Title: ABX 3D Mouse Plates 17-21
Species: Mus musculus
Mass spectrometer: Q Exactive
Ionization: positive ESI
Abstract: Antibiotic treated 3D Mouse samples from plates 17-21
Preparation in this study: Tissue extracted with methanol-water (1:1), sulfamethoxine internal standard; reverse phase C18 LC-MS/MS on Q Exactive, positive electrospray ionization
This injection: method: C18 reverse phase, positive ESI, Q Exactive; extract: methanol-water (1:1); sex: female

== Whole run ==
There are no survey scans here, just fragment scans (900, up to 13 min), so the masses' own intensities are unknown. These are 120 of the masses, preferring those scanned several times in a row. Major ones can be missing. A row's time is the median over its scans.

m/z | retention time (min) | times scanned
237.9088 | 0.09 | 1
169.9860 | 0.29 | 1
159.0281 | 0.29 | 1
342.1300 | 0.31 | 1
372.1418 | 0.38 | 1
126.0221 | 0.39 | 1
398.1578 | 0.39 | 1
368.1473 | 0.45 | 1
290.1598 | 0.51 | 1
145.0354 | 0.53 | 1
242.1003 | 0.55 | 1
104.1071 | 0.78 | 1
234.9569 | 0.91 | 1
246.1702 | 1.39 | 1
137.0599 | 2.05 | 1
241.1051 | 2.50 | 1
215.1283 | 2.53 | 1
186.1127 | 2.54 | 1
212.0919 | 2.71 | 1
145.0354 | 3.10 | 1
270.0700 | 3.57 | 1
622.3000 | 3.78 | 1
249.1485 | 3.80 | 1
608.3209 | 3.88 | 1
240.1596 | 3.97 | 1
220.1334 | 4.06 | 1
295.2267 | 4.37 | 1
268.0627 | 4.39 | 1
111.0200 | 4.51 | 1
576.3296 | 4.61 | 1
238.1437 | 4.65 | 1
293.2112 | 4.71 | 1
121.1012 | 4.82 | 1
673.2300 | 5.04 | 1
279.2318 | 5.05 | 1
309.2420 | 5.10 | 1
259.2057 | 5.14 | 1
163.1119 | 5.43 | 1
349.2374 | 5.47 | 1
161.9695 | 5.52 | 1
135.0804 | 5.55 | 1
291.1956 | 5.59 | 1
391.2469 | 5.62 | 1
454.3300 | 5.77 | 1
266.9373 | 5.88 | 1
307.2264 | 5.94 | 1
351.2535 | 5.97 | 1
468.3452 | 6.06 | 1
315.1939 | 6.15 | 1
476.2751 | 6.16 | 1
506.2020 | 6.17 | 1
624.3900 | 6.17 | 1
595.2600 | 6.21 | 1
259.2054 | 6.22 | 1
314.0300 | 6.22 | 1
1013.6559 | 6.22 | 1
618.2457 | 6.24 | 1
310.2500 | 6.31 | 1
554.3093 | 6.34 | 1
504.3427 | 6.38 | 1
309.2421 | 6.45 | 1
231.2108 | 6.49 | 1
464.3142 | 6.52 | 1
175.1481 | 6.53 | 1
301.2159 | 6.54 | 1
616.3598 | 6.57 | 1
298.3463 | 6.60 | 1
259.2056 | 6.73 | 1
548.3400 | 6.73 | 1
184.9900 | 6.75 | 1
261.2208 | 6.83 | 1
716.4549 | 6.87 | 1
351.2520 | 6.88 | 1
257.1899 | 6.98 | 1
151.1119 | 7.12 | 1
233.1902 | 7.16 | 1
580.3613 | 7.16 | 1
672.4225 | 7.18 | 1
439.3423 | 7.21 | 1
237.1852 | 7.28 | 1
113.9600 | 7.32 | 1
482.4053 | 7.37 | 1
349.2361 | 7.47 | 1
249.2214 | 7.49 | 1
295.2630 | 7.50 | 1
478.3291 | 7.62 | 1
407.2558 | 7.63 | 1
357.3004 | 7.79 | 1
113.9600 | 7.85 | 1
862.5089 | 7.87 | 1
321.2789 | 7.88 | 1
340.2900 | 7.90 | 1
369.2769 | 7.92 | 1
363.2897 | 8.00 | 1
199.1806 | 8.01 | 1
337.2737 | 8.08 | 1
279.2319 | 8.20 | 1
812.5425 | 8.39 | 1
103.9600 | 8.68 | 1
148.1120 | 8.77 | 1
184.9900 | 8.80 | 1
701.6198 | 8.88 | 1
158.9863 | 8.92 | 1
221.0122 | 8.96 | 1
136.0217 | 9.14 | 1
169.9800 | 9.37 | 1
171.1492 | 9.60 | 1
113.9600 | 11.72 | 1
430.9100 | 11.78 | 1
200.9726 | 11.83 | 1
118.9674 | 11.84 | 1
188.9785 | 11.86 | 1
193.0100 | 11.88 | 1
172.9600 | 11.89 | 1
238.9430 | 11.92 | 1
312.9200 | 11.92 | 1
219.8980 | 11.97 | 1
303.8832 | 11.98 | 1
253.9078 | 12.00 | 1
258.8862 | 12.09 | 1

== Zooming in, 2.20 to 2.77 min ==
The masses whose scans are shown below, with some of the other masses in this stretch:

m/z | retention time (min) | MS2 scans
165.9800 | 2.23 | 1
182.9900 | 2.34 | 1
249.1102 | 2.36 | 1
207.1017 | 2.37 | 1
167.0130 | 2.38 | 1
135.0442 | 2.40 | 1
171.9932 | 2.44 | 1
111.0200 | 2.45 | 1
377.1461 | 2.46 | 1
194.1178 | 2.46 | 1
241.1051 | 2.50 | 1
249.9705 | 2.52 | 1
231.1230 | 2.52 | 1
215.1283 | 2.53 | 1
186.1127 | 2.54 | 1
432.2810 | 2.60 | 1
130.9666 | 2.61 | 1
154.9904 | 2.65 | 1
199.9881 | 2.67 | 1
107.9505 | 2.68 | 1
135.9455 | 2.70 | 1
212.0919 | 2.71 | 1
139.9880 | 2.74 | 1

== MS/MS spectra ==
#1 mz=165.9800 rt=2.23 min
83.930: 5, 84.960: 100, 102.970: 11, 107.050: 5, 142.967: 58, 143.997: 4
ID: Reads as inorganic or metal-containing ion.

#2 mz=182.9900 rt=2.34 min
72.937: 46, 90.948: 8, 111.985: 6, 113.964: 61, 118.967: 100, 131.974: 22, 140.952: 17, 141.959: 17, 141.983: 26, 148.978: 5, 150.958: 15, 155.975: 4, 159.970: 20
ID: Reads as inorganic or metal-containing ion.

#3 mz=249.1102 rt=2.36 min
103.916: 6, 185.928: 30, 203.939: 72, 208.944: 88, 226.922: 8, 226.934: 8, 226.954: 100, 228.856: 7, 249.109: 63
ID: Reads as inorganic or metal-containing ion.

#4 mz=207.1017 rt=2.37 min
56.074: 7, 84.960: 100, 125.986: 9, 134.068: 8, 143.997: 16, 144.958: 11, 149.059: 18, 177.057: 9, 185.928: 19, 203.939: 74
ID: Ion formula probably C12H15O3+. Another ion of the same compound would help confirm this. Much of the strong signal is not assigned to this ion.

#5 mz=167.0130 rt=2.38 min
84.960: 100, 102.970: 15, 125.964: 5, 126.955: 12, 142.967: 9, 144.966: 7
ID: Reads as inorganic or metal-containing ion.

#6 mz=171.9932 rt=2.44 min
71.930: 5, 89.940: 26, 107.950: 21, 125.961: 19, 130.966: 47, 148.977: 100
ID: Reads as inorganic or metal-containing ion.

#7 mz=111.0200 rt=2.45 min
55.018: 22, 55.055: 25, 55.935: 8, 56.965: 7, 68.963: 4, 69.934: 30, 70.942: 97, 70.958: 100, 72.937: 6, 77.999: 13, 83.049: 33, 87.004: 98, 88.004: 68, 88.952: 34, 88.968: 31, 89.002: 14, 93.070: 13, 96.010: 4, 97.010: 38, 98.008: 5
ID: Reads as inorganic or metal-containing ion. A better scan would help confirm this.

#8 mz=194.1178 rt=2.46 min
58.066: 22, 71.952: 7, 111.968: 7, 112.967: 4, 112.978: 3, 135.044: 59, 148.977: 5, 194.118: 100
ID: [M]+ of C11H16NO2; best candidate, uncertain: (4-carboxyphenyl)methyl-trimethylazanium, C[N+](C)(C)Cc1ccc(C(=O)O)cc1.
Structure candidates for C11H16NO2 [M]+, most likely first:
  (4-carboxyphenyl)methyl-trimethylazanium, C[N+](C)(C)Cc1ccc(C(=O)O)cc1 (0.52)
  something else (0.48)
Peak formulas, by exact mass:
  m/z 58.066 C3H8N+
  m/z 135.044 C8H7O2+ (C3H9N lost)
  m/z 194.118 C11H16NO2+ (precursor)

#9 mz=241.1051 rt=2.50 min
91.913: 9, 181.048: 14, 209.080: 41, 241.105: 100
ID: Ion formula probably C10H18NaO5+.

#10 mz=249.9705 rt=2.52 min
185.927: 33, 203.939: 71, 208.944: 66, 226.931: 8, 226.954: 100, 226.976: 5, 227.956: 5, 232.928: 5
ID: Reads as inorganic or metal-containing ion.

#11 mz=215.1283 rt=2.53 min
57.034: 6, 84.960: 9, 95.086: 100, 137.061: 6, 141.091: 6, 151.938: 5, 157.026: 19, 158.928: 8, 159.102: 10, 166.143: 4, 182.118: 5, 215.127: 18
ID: Ion formula probably C11H19O4+. The call may need more than this one scan.
Peak formulas, by exact mass:
  m/z 57.034 C3H5O+
  m/z 95.086 C7H11+
  m/z 141.091 C8H13O2+ (C3H6O2 lost)
  m/z 159.102 C8H15O3+ (C3H4O lost)
  m/z 215.127 C11H19O4+ (precursor)

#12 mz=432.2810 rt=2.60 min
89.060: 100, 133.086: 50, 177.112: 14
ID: [M+NH4]+ of C18H38O10, probably Nonaethylene glycol, OCCOCCOCCOCCOCCOCCOCCOCCOCCO. Likely class: Organooxygen compounds.
Structure candidates for C18H38O10 [M+NH4]+, most likely first:
  Nonaethylene glycol, OCCOCCOCCOCCOCCOCCOCCOCCOCCO (0.86)
  something else (0.14)
Peak formulas, by exact mass:
  m/z 89.060 C4H9O2+ from *CCOCCO
  m/z 133.086 C6H13O3+ from *CCOCCOCCO
  m/z 177.112 C8H17O4+ from *CCOCCOCCOCCO

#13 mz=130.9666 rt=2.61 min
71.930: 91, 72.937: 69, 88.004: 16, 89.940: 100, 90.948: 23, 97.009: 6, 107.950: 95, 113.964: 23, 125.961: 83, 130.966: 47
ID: Reads as inorganic or metal-containing ion.

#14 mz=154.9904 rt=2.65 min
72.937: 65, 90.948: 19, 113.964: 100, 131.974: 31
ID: Reads as inorganic or metal-containing ion.

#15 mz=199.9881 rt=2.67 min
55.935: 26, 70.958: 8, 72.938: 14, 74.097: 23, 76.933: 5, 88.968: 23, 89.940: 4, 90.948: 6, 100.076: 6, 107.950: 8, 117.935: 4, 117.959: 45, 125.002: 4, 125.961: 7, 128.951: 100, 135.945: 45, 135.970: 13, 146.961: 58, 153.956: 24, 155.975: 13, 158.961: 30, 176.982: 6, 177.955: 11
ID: Reads as inorganic or metal-containing ion.

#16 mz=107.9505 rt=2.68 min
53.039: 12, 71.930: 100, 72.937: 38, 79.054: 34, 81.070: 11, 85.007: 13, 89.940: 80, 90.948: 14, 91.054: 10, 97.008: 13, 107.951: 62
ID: Reads as inorganic or metal-containing ion.

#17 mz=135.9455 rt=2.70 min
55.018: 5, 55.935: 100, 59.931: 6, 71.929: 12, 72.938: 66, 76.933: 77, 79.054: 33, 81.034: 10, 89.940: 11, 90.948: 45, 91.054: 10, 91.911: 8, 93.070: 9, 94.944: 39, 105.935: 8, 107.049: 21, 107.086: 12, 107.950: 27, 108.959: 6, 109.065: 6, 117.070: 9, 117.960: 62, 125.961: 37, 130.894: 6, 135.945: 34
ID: Reads as inorganic or metal-containing ion.

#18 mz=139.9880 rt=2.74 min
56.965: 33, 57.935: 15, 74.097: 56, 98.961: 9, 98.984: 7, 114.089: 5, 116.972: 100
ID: Reads as inorganic or metal-containing ion. A better scan would help confirm this.

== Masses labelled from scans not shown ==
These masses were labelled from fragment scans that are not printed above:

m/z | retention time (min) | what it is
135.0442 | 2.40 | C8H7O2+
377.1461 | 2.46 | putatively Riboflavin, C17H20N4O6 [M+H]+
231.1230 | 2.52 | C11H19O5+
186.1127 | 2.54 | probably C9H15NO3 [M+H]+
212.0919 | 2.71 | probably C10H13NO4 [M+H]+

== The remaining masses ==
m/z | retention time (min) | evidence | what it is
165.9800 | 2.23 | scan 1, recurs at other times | probably an inorganic or metal-containing ion (perhaps background, or a peak's tail)
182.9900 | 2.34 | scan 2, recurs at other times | probably an inorganic or metal-containing ion (perhaps background, or a peak's tail)
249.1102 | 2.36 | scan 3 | probably an inorganic or metal-containing ion
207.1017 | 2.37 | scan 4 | tentatively C12H15O3+ (the spectrum may be mixed)
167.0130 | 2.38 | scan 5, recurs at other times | probably an inorganic or metal-containing ion (perhaps background, or a peak's tail)
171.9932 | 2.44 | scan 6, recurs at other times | probably an inorganic or metal-containing ion (perhaps background, or a peak's tail)
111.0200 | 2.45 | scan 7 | probably an inorganic or metal-containing ion
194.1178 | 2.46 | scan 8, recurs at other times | tentatively (4-carboxyphenyl)methyl-trimethylazanium, C11H16NO2 [M]+, usually a lab contaminant (perhaps background, or a peak's tail)
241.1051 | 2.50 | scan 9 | tentatively C10H18NaO5+
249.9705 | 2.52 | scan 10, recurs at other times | probably an inorganic or metal-containing ion (perhaps background, or a peak's tail)
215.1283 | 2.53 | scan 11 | tentatively C11H19O4+
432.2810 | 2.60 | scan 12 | likely Nonaethylene glycol, C18H38O10 [M+NH4]+, usually a lab contaminant
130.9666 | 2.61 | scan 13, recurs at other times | probably an inorganic or metal-containing ion (perhaps background, or a peak's tail)
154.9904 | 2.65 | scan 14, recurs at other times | probably an inorganic or metal-containing ion (perhaps background, or a peak's tail)
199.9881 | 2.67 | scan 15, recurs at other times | probably an inorganic or metal-containing ion (perhaps background, or a peak's tail)
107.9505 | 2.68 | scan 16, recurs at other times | probably an inorganic or metal-containing ion (perhaps background, or a peak's tail)
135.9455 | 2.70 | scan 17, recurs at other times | probably an inorganic or metal-containing ion (perhaps background, or a peak's tail)
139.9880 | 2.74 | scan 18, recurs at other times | probably an inorganic or metal-containing ion (perhaps background, or a peak's tail)